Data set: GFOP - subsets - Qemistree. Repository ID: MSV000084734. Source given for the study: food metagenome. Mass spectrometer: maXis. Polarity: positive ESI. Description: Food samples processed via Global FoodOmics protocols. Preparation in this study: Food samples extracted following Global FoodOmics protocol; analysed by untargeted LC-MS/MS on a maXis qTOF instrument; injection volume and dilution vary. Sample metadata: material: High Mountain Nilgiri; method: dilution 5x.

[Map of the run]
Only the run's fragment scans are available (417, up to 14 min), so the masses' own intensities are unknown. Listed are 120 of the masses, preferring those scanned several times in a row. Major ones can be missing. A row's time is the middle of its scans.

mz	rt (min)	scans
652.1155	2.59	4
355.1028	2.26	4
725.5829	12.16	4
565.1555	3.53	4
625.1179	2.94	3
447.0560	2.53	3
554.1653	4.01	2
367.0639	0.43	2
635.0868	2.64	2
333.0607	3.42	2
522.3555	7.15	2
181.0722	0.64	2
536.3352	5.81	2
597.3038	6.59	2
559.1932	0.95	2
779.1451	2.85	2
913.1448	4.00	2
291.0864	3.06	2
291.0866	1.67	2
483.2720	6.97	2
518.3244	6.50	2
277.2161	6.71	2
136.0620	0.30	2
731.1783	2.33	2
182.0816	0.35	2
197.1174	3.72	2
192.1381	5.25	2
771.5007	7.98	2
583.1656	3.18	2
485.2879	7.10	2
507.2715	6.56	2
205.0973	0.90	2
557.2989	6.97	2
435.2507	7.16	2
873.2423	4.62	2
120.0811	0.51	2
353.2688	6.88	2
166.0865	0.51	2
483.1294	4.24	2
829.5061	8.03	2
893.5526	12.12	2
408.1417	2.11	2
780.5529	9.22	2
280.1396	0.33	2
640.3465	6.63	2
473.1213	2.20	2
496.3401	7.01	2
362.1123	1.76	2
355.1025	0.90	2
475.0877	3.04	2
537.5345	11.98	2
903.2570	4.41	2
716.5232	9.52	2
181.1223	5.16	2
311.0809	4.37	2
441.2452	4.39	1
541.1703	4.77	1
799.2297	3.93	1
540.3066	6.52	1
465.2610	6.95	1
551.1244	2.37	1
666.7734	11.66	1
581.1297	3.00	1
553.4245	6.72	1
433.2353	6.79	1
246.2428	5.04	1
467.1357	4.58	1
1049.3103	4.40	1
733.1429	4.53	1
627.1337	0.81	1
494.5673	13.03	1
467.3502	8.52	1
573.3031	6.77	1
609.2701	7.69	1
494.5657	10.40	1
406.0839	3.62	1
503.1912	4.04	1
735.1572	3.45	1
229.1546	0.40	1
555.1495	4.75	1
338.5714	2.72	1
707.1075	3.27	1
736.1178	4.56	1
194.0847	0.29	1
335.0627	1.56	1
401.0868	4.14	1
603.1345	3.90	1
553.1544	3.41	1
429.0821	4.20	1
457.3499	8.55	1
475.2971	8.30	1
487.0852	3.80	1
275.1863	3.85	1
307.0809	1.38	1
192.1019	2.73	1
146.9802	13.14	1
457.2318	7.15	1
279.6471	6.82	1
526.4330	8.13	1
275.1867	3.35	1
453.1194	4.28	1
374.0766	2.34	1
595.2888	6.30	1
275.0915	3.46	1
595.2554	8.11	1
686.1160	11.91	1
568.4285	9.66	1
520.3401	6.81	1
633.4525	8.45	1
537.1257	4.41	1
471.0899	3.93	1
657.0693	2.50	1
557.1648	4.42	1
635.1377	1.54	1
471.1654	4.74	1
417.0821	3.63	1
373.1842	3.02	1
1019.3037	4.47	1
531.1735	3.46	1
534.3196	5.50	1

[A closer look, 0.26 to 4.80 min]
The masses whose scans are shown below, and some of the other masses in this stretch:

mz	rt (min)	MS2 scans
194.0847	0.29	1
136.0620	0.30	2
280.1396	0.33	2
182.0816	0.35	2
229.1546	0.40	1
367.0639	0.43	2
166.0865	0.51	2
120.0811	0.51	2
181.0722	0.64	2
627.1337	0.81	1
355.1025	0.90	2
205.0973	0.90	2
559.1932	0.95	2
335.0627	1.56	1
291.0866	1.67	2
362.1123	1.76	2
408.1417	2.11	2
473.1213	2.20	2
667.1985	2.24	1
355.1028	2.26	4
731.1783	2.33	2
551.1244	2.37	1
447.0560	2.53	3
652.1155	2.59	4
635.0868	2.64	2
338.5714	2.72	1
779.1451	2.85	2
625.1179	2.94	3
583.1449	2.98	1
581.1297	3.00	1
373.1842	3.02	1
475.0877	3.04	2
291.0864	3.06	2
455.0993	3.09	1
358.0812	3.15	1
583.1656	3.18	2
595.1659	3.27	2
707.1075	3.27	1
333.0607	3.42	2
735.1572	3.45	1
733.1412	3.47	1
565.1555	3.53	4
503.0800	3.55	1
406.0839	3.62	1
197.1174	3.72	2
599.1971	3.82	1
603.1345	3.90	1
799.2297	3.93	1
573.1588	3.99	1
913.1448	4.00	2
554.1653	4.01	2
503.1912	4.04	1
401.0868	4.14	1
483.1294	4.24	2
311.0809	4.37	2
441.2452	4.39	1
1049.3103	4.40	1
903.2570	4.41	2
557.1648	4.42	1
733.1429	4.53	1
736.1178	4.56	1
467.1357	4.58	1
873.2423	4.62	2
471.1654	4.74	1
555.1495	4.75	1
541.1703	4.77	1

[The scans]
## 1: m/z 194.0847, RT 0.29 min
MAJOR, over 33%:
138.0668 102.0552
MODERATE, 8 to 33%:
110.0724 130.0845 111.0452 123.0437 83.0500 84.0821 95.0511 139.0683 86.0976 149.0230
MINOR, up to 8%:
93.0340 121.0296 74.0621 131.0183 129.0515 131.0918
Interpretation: Ion formula probably C7H16NO3S+. This spectrum alone may not be enough to confirm it.

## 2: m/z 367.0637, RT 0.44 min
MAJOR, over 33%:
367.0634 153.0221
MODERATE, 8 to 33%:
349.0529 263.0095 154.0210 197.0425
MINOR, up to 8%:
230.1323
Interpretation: The ion is C14H16NaO10+.

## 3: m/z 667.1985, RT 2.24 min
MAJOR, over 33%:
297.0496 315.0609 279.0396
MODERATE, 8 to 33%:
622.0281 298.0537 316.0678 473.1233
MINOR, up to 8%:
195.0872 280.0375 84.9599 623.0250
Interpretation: Candidate ion formulas, none certain: C29H35N2O16+ 0.69. If C29H35N2O16+: fragment formulas: 473.1233 C27H21O8+, 316.0678 C12H14NO9+, 315.0609 C15H11N2O6+, 195.0872 C7H15O6+. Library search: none.

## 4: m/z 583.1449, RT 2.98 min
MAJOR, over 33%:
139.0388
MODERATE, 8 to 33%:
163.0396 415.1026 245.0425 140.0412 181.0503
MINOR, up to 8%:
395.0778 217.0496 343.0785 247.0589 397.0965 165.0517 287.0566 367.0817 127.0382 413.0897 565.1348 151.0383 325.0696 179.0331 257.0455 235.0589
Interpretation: Ion C29H27O13+, likely [M+H]+ of C29H26O13; structure open. Class: Flavonoids.
Peaks:
- 565.1348 C29H25O12+
- 415.1026 C21H19O9+
- 395.0778 C21H15O8+
- 367.0817 C20H15O7+
- 287.0566 C15H11O6+
- 257.0455 C14H9O5+
- 217.0496 C12H9O4+
- 181.0503 C9H9O4+
- 163.0396 C9H7O3+
- 151.0383 C8H7O3+
- 139.0388 C7H7O3+
- 127.0382 C6H7O3+

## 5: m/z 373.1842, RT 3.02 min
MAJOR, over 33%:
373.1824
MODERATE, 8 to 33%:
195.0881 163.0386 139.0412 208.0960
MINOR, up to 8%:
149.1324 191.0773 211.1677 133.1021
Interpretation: Low-mass fragments fit 149.1324 C11H17+, 133.1021 C10H13+. Formula: undetermined. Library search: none.

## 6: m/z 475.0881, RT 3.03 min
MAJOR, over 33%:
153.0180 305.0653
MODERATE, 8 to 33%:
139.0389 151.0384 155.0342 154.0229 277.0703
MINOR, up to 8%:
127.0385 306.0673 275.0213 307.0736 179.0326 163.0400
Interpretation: Ion C22H19O12+, likely [M+H]+ of C22H18O12; structure open.
Peaks:
- 305.0653 C15H13O7+
- 277.0703 C14H13O6+
- 155.0342 C7H7O4+
- 153.0180 C7H5O4+
- 151.0384 C8H7O3+
- 139.0389 C7H7O3+
- 127.0385 C6H7O3+
Structure candidates for C22H18O12 [M+H]+, most likely first:
- 0.11 O=C(OC1C(O)c2c(O)cc(O)cc2OC1c1cc(O)c(O)c(O)c1)c1cc(O)c(O)c(O)c1 (in silico)
- 0.07 O=C(OC1c2c(O)cc(O)cc2OC(c2cc(O)c(O)c(O)c2)C1O)c1cc(O)c(O)c(O)c1 (in silico)
- 0.03 O=C(OC1(O)Cc2c(O)cc(O)cc2OC1c1cc(O)c(O)c(O)c1)c1cc(O)c(O)c(O)c1
- 0.79 not listed

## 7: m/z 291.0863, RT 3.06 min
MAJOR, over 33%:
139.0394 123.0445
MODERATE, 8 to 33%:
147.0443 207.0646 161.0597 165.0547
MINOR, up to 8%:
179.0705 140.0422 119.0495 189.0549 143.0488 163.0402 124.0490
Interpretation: Level 2: epicatechin | C15H14O6 | [M+H]+ | c12cc(O)cc(O)c1CC(O)C(c1ccc(O)c(O)c1)O2 Alternative with the same formula: 3`,4,4`,5,7-Pentahydroxyflavan (Oc1cc(O)c2c(c1)OC(c1ccc(O)c(O)c1)CC2O). (Phenylpropanoids and polyketides / Flavonoids).
Peaks:
- 207.0646 C11H11O4+
- 189.0549 C11H9O3+
- 179.0705 C10H11O3+
- 165.0547 C9H9O3+
- 163.0402 C9H7O3+
- 161.0597 C10H9O2+
- 147.0443 C9H7O2+
- 143.0488 C10H7O+
- 139.0394 C7H7O3+
- 123.0445 C7H7O2+
- 119.0495 C8H7O+

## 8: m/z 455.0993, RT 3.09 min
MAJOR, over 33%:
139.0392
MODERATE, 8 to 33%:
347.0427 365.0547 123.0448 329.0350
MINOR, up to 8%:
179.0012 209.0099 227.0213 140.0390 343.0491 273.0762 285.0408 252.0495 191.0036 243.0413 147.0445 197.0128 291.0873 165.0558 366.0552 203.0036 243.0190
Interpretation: Low-mass fragments fit 139.0392 C7H7O3+, 123.0448 C7H7O2+. Formula: undetermined. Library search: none.

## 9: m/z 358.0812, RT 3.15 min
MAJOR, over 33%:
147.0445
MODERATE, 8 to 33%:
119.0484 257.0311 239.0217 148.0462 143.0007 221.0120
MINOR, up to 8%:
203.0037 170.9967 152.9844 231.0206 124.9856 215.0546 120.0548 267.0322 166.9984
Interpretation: Formula: undetermined. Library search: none.

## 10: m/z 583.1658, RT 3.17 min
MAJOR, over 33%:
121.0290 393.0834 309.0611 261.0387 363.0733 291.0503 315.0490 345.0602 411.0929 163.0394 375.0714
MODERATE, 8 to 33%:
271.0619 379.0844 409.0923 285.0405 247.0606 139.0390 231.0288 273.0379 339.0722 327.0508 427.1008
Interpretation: Ion C26H31O15+, likely [M+H]+ of C26H30O15; structure open.
Peaks:
- 411.0929 C18H19O11+
- 393.0834 C18H17O10+
- 375.0714 C18H15O9+
- 345.0602 C17H13O8+
- 339.0722 C15H15O9+
- 327.0508 C17H11O7+
- 309.0611 C14H13O8+
- 291.0503 C14H11O7+
- 285.0405 C15H9O6+
- 261.0387 C13H9O6+
- 247.0606 C13H11O5+
- 231.0288 C12H7O5+
- 163.0394 C9H7O3+
- 139.0390 C7H7O3+
- 121.0290 C7H5O2+
Structure candidates for C26H30O15 [M+H]+, most likely first:
- 0.12 O=C(CC(=O)c1c(O)c(C2OCC(O)C(O)C2O)c(O)c(C2OC(CO)C(O)C(O)C2O)c1O)c1ccc(O)cc1
- 0.88 not listed

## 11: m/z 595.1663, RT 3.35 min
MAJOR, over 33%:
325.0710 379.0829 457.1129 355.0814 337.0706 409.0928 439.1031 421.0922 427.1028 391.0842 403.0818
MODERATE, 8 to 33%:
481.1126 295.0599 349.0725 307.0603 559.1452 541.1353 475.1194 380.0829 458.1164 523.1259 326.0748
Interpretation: Putatively Vicenin 2 (C27H30O15, [M+H]+): O=c1cc(-c2ccc(O)cc2)oc2c(C3OC(CO)C(O)C(O)C3O)c(O)c(C3OC(CO)C(O)C(O)C3O)c(O)c12 Ambiguous: 5,7-dihydroxy-3-(4-hydroxyphenyl)-6,8-bis[3,4,5-trihydroxy-6-(hydroxymethyl)oxan-2-yl]chromen-4-one (O=c1c(-c2ccc(O)cc2)coc2c(C3OC(CO)C(O)C(O)C3O)c(O)c(C3OC(CO)C(O)C(O)C3O)c(O)c12) fits too. Compound class: Phenylpropanoids and polyketides / Flavonoids.
Peaks:
- 559.1452 C27H27O13+
- 541.1353 C27H25O12+
- 523.1259 C27H23O11+
- 481.1126 C25H21O10+
- 457.1129 C23H21O10+
- 427.1028 C22H19O9+
- 355.0814 C19H15O7+
- 337.0706 C19H13O6+
- 325.0710 C18H13O6+
- 307.0603 C18H11O5+
- 295.0599 C17H11O5+

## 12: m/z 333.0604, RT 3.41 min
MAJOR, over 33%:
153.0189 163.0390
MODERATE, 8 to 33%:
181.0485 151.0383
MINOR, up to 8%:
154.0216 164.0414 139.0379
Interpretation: The ion is C16H13O8+.
Peaks:
- 163.0390 C9H7O3+
- 153.0189 C7H5O4+
- 151.0383 C8H7O3+

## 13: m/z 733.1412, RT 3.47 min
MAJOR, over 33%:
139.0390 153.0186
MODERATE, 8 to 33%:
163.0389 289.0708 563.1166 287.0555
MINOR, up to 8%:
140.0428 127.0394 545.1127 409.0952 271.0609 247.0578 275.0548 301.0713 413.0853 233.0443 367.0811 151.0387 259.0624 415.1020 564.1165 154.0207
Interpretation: Ion C36H29O17+, likely [M+H]+ of C36H28O17; structure open.
Peaks:
- 415.1020 C21H19O9+
- 367.0811 C20H15O7+
- 301.0713 C16H13O6+
- 289.0708 C15H13O6+
- 287.0555 C15H11O6+
- 275.0548 C14H11O6+
- 271.0609 C15H11O5+
- 233.0443 C12H9O5+
- 163.0389 C9H7O3+
- 153.0186 C7H5O4+
- 151.0387 C8H7O3+
- 139.0390 C7H7O3+
- 127.0394 C6H7O3+
Structure candidates for C36H28O17 [M+H]+, most likely first:
- 0.40 O=C(OC1Cc2c(O)cc(O)cc2OC1c1cc(O)c(O)c2c1C1C(C3Oc4cc(O)cc(O)c4CC3O)=CC(=O)C1(O)O2)c1cc(O)c(O)c(O)c1
- 0.10 O=C(OC1Cc2c(O)cc(O)cc2OC1c1cc(O)c(O)c2c1C1C(=O)C(O)=CC1(C1Oc3cc(O)cc(O)c3CC1O)O2)c1cc(O)c(O)c(O)c1
- 0.08 O=C(OC1Cc2c(O)cc(O)cc2OC1C12C=C(O)C(=O)C1c1c(C3Oc4cc(O)cc(O)c4CC3O)cc(O)c(O)c1O2)c1cc(O)c(O)c(O)c1
- 0.06 O=C(OC1Cc2c(O)cc(O)cc2OC1c1cc2c(c(O)c1O)OC1(O)C(=O)C=C(C3Oc4cc(O)cc(O)c4CC3O)C21)c1cc(O)c(O)c(O)c1
- 0.36 not listed

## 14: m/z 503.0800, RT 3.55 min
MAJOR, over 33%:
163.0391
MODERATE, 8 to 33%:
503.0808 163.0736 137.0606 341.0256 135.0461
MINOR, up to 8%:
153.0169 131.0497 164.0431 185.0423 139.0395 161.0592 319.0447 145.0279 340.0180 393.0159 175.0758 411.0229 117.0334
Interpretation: [M+Na]+ of C21H20O13; a weak lead is Myricetin-3-O-galactoside, O=c1c(OC2OC(CO)C(O)C(O)C2O)c(-c2cc(O)c(O)c(O)c2)oc2cc(O)cc(O)c12 or something close to it.
Peaks:
- 503.0808 C21H20NaO13+ (precursor)
- 319.0447 C15H11O8+
- 185.0423 C6H10NaO5+
- 163.0736 C8H12NaO2+
- 163.0391 C9H7O3+
- 161.0592 C10H9O2+
- 153.0169 C5H6NaO4+
- 145.0279 C9H5O2+
- 139.0395 C7H7O3+
- 137.0606 C8H9O2+
- 131.0497 C9H7O+
Structure candidates for C21H20O13 [M+Na]+, most likely first:
- 0.16 Myricetin-3-O-galactoside, O=c1c(OC2OC(CO)C(O)C(O)C2O)c(-c2cc(O)c(O)c(O)c2)oc2cc(O)cc(O)c12
- 0.84 not listed

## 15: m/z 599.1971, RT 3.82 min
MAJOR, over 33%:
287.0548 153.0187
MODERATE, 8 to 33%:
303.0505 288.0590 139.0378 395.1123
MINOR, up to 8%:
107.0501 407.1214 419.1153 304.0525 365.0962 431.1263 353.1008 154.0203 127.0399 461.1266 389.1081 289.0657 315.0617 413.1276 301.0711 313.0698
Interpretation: [M+H]+ of C27H34O15, probably Phloretin + C-Hex, C-Hex, O=C(CCc1ccc(O)cc1)c1c(O)c(C2OC(CO)C(O)C(O)C2O)c(O)c(C2OC(CO)C(O)C(O)C2O)c1O. Class: Linear 1,3-diarylpropanoids. A better scan would help confirm this.
Peaks:
- 303.0505 C15H11O7+
- 287.0548 C15H11O6+
- 153.0187 C7H5O4+
- 127.0399 C6H7O3+
- 107.0501 C7H7O+ hydroxybenzyl
Structure candidates for C27H34O15 [M+H]+, most likely first:
- 0.70 Phloretin + C-Hex, C-Hex, O=C(CCc1ccc(O)cc1)c1c(O)c(C2OC(CO)C(O)C(O)C2O)c(O)c(C2OC(CO)C(O)C(O)C2O)c1O
- 0.03 O=C(CCc1cc(C2OC(CO)C(O)C(O)C2O)c(O)c(C2OC(CO)C(O)C(O)C2O)c1)c1c(O)cc(O)cc1O
- 0.27 not listed

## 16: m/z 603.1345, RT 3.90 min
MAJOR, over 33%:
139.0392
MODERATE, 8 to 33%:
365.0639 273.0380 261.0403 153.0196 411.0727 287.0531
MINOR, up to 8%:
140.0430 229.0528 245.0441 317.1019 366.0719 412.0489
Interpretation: Ion C28H27O15+, likely [M+H]+ of C28H26O15; structure open. Class: Flavonoids.
Peaks:
- 411.0727 C21H15O9+
- 317.1019 C17H17O6+
- 261.0403 C13H9O6+
- 245.0441 C13H9O5+
- 139.0392 C7H7O3+

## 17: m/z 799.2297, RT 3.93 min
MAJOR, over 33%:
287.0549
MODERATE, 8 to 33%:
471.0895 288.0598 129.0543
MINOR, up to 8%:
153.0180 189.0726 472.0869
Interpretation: [M+H]+ of C35H42O21; a weak lead is CC(=O)OC1C(C)OC(OCC2OC(Oc3c(-c4ccc(O)cc4)oc4cc(O)cc(O)c4c3=O)C(O)C(O)C2O)C(O)C1OC1OC(CO)C(O)C(O)C1O or something close to it. Class: Flavonoids.
Peaks:
- 287.0549 C15H11O6+
- 153.0180 C7H5O4+
- 129.0543 C6H9O3+

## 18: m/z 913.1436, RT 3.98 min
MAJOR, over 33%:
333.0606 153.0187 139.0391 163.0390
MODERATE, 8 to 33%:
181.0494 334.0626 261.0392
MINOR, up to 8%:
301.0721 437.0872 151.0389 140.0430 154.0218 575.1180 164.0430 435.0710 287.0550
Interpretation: Ion formula probably C44H33O22+.
Peaks:
- 437.0872 C23H17O9+
- 333.0606 C16H13O8+
- 301.0721 C16H13O6+
- 261.0392 C13H9O6+
- 181.0494 C9H9O4+
- 163.0390 C9H7O3+
- 153.0187 C7H5O4+
- 151.0389 C8H7O3+
- 139.0391 C7H7O3+
Structure candidates for C44H32O22 [M+H]+, most likely first:
- 0.21 O=C1C(O)=CC2(C3Oc4cc(O)cc(O)c4CC3OC(=O)c3cc(O)c(O)c(O)c3)C(=C1O)C(=O)C1(O)C(=O)C=C(C3Oc4cc(O)cc(O)c4CC3OC(=O)c3cc(O)c(O)c(O)c3)C12
- 0.09 O=C1OC2Cc3c(O)cc(O)c(c3OC2c2cc(O)c(O)c(O)c2)C2c3c(O)cc(O)cc3OC(c3cc(O)c(O)c(O)c3Oc3cc1cc(O)c3O)C2OC(=O)c1cc(O)c(O)c(O)c1
- 0.08 O=C(OC1Cc2c(O)cc3c(c2OC1c1cc(O)c(O)c(O)c1)C1c2c(O)cc(O)cc2OC(c2cc(O)c(O)c(O)c2)(O3)C1OC(=O)c1cc(O)c(O)c(O)c1)c1cc(O)c(O)c(O)c1
- 0.06 O=C(OC1Cc2c(O)cc(O)cc2OC1C1=CC(=O)C2(O)C(=O)c3c(C4Oc5cc(O)cc(O)c5CC4OC(=O)c4cc(O)c(O)c(O)c4)cc(O)c(O)c3OC12)c1cc(O)c(O)c(O)c1
- 0.56 not listed

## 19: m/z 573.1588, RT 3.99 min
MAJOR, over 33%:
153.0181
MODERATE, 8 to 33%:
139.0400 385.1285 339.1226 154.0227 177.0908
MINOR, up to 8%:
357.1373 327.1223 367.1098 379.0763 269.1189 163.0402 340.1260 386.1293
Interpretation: Ion formula probably C26H30NaO13+. This ion alone may not settle the call.
Peaks:
- 385.1285 C21H21O7+
- 339.1226 C20H19O5+
- 177.0908 C11H13O2+
- 153.0181 C7H5O4+
- 139.0400 C7H7O3+

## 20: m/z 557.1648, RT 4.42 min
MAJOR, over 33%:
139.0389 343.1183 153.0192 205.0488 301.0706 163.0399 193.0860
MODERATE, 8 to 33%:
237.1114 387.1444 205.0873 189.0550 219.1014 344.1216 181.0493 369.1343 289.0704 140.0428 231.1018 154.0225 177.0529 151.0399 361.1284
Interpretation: Ion C28H29O12+, likely [M+H]+ of C28H28O12; structure open.
Peaks:
- 387.1444 C21H23O7+
- 369.1343 C21H21O6+
- 361.1284 C19H21O7+
- 343.1183 C19H19O6+
- 301.0706 C16H13O6+
- 289.0704 C15H13O6+
- 231.1018 C14H15O3+
- 219.1014 C13H15O3+
- 193.0860 C11H13O3+
- 189.0550 C11H9O3+
- 181.0493 C9H9O4+
- 163.0399 C9H7O3+
- 153.0192 C7H5O4+
- 151.0399 C8H7O3+
- 139.0389 C7H7O3+

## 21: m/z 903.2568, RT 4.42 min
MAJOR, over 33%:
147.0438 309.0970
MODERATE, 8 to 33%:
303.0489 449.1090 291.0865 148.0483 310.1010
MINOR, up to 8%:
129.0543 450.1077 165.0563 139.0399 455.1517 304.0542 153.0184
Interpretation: The ion is C42H47O22+. Class: Flavonoids.
Peaks:
- 449.1090 C21H21O11+
- 309.0970 C15H17O7+
- 291.0865 C15H15O6+
- 147.0438 C9H7O2+
- 139.0399 C7H7O3+
- 129.0543 C6H9O3+

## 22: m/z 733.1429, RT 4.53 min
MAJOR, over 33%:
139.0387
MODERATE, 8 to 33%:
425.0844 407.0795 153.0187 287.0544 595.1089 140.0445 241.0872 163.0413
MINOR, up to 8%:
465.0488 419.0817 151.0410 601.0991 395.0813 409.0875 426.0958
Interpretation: Ion formula probably C36H29O17+.
Peaks:
- 601.0991 C31H21O13+
- 595.1089 C29H23O14+
- 419.0817 C16H19O13+
- 287.0544 C15H11O6+
- 241.0872 C15H13O3+
- 153.0187 C7H5O4+
- 139.0387 C7H7O3+
Structure candidates for C36H28O17 [M+H]+, most likely first:
- 0.32 O=C(OC1Cc2c(O)cc(O)cc2OC1c1cc(O)c(O)c2c1C1C(C3Oc4cc(O)cc(O)c4CC3O)=CC(=O)C1(O)O2)c1cc(O)c(O)c(O)c1
- 0.09 O=C(OC1Cc2c(O)cc(O)cc2OC1c1cc(O)c(O)c2c1C1C(=O)C(O)=CC1(C1Oc3cc(O)cc(O)c3CC1O)O2)c1cc(O)c(O)c(O)c1
- 0.09 O=C(OC1Cc2c(O)cc(O)cc2OC1C12C=C(O)C(=O)C1c1c(C3Oc4cc(O)cc(O)c4CC3O)cc(O)c(O)c1O2)c1cc(O)c(O)c(O)c1
- 0.09 O=C(OC1Cc2c(O)cc(O)cc2OC1c1cc2c(c(O)c1O)OC1(O)C(=O)C=C(C3Oc4cc(O)cc(O)c4CC3O)C21)c1cc(O)c(O)c(O)c1
- 0.05 Oc1cc(O)c(C2c3c(O)cc4c(c3OC(c3cc(O)c(O)c(O)c3)C2O)C2c3c(O)cc(O)cc3OC(c3cc(O)c(O)c(O)c3)(O4)C2O)c(O)c1
- 0.36 not listed

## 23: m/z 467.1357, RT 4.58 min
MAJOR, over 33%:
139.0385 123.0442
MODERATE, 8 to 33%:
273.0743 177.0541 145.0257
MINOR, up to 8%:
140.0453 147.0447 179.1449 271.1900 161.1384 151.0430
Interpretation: [M+H]+ of C25H22O9, probably COc1cc(C=CC(=O)OC2Cc3c(O)cc(O)cc3OC2c2ccc(O)c(O)c2)ccc1O.
Peaks:
- 177.0541 C10H9O3+ feruloyl acylium
- 147.0447 C9H7O2+ coumaroyl acylium
- 139.0385 C7H7O3+
- 123.0442 C7H7O2+
Structure candidates for C25H22O9 [M+H]+, most likely first:
- 0.74 COc1cc(C=CC(=O)OC2Cc3c(O)cc(O)cc3OC2c2ccc(O)c(O)c2)ccc1O
- 0.26 not listed

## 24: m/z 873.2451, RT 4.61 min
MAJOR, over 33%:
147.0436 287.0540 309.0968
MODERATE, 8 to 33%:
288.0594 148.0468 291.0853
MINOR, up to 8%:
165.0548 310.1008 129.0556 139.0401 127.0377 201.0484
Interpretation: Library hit: camellikaempferoside A; C41H44O21; [M+H]+; CC1OC(OCC2OC(Oc3c(-c4ccc(O)cc4)oc4cc(O)cc(O)c4c3=O)C(OC(=O)C=Cc3ccc(O)cc3)C(OC3OCC(O)C(O)C3O)C2O)C(O)C(O)C1O. Isomers are not excluded. (Phenylpropanoids and polyketides > Flavonoids).
Peaks:
- 309.0968 C15H17O7+
- 165.0548 C9H9O3+
- 147.0436 C9H7O2+
- 129.0556 C6H9O3+

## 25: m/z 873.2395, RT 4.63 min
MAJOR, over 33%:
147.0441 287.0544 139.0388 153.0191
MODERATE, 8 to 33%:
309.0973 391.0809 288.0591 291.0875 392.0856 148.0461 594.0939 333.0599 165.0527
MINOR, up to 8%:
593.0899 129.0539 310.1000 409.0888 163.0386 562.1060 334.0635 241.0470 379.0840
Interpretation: [M+H]+ of C41H44O21; a weak lead is CC1OC(Oc2cc(O)c3c(=O)c(OC4OCC(O)C(O)C4OC4OC(COC(=O)C=Cc5ccc(O)cc5)C(O)C(O)C4O)c(-c4ccc(O)cc4)oc3c2)C(O)C(O)C1O or something close to it. Class: Flavonoids.
Peaks:
- 391.0809 C22H15O7+
- 333.0599 C16H13O8+
- 309.0973 C15H17O7+
- 291.0875 C15H15O6+
- 287.0544 C15H11O6+
- 163.0386 C9H7O3+
- 153.0191 C7H5O4+
- 147.0441 C9H7O2+
- 139.0388 C7H7O3+
- 129.0539 C6H9O3+

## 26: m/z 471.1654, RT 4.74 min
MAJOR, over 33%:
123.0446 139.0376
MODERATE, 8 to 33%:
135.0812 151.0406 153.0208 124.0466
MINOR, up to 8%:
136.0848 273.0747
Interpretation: Ion formula probably C25H27O9+.
Peaks:
- 135.0812 C9H11O+
- 123.0446 C7H7O2+
Structure candidates for C25H26O9 [M+H]+, most likely first:
- 0.22 COc1cc(COC2Cc3c(O)cc(O)cc3OC2c2ccc(O)c(O)c2)cc(OC)c1OC
- 0.78 not listed

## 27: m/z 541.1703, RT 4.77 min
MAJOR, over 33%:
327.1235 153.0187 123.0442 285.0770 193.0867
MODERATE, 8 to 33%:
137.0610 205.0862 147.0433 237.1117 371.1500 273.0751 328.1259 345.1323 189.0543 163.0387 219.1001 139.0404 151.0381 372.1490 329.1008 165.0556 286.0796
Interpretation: Ion C28H29O11+, likely [M+H]+ of C28H28O11; structure open.
Peaks:
- 371.1500 C21H23O6+
- 345.1323 C19H21O6+
- 327.1235 C19H19O5+
- 285.0770 C16H13O5+
- 273.0751 C15H13O5+
- 237.1117 C13H17O4+
- 205.0862 C12H13O3+
- 193.0867 C11H13O3+
- 189.0543 C11H9O3+
- 165.0556 C9H9O3+
- 163.0387 C9H7O3+
- 153.0187 C7H5O4+
- 123.0442 C7H7O2+

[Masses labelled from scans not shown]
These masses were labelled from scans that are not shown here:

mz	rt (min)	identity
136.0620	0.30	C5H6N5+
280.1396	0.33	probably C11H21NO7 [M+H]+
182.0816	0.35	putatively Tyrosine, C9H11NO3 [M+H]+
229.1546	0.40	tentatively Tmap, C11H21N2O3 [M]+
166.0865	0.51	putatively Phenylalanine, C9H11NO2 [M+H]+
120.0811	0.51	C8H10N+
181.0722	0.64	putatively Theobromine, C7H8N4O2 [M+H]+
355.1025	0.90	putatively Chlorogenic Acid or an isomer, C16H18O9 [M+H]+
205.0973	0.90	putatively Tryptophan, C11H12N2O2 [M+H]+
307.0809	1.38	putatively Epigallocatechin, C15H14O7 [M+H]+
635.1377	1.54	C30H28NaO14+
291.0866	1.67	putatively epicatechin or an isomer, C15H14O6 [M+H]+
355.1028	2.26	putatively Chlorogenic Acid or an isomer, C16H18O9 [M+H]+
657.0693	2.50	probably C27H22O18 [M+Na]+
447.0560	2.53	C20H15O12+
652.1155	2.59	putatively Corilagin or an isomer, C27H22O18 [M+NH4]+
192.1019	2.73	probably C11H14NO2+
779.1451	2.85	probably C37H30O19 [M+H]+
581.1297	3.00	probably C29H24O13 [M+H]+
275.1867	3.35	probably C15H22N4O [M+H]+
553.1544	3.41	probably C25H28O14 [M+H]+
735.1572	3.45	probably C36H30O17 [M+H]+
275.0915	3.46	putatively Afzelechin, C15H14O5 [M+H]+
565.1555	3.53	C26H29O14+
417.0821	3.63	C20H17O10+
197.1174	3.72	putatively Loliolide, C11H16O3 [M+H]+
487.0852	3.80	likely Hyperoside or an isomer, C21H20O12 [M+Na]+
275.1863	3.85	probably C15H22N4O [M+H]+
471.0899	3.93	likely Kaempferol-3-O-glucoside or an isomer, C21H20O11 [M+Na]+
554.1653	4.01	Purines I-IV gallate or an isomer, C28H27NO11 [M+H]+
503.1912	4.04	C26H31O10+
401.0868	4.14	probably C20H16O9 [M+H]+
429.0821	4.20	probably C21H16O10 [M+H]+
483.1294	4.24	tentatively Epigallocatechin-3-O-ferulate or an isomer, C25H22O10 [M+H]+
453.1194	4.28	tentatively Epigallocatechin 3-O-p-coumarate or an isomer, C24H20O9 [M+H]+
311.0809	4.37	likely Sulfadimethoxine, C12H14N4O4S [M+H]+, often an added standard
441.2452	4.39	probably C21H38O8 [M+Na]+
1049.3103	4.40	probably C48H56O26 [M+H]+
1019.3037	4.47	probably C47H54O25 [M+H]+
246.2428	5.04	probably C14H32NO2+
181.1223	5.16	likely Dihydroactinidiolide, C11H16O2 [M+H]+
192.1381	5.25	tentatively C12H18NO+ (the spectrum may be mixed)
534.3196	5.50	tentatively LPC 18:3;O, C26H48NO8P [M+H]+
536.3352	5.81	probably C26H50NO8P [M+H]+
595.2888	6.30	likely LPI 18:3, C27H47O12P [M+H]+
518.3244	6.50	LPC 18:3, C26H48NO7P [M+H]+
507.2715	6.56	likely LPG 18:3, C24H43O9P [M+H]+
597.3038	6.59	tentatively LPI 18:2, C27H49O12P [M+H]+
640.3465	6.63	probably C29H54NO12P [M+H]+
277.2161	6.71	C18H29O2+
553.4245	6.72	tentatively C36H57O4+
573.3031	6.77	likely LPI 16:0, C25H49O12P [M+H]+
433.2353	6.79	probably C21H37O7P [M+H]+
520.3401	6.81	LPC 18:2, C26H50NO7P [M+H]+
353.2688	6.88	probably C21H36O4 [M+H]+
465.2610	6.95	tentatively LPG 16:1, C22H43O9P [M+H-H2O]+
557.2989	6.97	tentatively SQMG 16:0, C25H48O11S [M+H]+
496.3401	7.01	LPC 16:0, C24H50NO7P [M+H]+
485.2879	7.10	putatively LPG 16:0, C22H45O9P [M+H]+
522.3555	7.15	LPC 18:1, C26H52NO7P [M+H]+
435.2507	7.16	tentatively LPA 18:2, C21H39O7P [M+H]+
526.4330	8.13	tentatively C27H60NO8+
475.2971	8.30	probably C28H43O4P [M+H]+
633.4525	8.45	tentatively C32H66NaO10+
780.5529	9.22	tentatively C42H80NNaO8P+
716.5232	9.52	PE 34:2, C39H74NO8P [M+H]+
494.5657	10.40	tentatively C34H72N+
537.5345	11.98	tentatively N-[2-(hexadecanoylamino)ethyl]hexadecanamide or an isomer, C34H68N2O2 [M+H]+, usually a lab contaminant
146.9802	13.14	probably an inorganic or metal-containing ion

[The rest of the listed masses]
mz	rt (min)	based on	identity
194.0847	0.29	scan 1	tentatively C7H16NO3S+
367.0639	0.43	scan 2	probably C14H16NaO10+
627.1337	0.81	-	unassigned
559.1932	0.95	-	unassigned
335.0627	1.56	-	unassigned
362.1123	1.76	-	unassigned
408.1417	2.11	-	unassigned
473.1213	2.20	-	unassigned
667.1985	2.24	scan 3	unassigned
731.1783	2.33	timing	probably [2M+Na]+ of the molecule that gives 355.1028 (putatively Chlorogenic Acid or an isomer)
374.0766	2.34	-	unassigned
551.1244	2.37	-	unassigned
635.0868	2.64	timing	probably [M+H]+ of the molecule that gives 652.1155 (putatively Corilagin or an isomer)
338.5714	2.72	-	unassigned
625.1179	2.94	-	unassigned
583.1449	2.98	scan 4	probably C29H26O13 [M+H]+
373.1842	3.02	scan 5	unassigned
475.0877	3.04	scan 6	probably C22H18O12 [M+H]+
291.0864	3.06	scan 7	putatively epicatechin or an isomer, C15H14O6 [M+H]+
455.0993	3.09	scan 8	unassigned
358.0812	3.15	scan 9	unassigned
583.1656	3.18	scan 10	probably C26H30O15 [M+H]+
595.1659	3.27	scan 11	putatively Vicenin 2 or an isomer, C27H30O15 [M+H]+
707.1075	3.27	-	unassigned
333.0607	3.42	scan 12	C16H13O8+
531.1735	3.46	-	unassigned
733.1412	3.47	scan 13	probably C36H28O17 [M+H]+
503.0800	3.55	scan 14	tentatively Myricetin-3-O-galactoside or an isomer, C21H20O13 [M+Na]+
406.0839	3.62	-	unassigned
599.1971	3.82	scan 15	likely Phloretin + C-Hex, C-Hex, C27H34O15 [M+H]+
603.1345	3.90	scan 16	probably C28H26O15 [M+H]+
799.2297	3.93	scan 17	tentatively CC(=O)OC1C(C)OC(OCC2OC(Oc3c(-c4ccc(O)cc4)oc4cc(O)cc(O)c4c3=O)C(O)C(O)C2O)C(O)C1OC1OC(CO)C(O)C(O)C1O or an isomer, C35H42O21 [M+H]+
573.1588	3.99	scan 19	tentatively C26H30NaO13+
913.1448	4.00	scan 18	tentatively C44H33O22+
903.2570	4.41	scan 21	C42H47O22+
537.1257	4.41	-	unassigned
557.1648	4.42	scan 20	probably C28H28O12 [M+H]+
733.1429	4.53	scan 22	tentatively C36H29O17+
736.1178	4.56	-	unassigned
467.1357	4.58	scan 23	likely COc1cc(C=CC(=O)OC2Cc3c(O)cc(O)cc3OC2c2ccc(O)c(O)c2)ccc1O, C25H22O9 [M+H]+
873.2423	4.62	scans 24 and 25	putatively camellikaempferoside A or an isomer, C41H44O21 [M+H]+
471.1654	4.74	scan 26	tentatively C25H27O9+
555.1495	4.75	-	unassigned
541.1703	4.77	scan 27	probably C28H28O11 [M+H]+
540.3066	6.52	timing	probably [M+Na]+ of the molecule that gives 518.3244 (LPC 18:3)
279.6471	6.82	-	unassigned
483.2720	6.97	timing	probably [M+H]+ of the molecule that gives 465.2610 (tentatively LPG 16:1)
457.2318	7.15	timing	probably [M+Na]+ of the molecule that gives 435.2507 (tentatively LPA 18:2)
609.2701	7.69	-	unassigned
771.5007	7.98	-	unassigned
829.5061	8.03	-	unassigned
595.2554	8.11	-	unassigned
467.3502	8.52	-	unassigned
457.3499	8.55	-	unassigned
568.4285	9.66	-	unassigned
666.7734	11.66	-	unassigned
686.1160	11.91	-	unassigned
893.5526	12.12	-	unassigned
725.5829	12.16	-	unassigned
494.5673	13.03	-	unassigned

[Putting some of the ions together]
- At 2.26 min, 2 masses probably come from one molecule, putatively Chlorogenic Acid or an isomer (C16H18O9): 355.1028 [M+H]+ and 731.1783 [2M+Na]+.
- At 2.59 min, 2 masses probably come from one molecule, putatively Corilagin or an isomer (C27H22O18): 652.1155 [M+NH4]+ and 635.0868 [M+H]+.
- At 6.50 min, 2 masses probably come from one molecule, LPC 18:3 (C26H48NO7P): 518.3244 [M+H]+ and 540.3066 [M+Na]+.
- At 6.95 min, 2 masses probably come from one molecule, tentatively LPG 16:1 (C22H43O9P): 465.2610 [M+H-H2O]+ and 483.2720 [M+H]+.
- At 7.16 min, 2 masses probably come from one molecule, tentatively LPA 18:2 (C21H39O7P): 435.2507 [M+H]+ and 457.2318 [M+Na]+.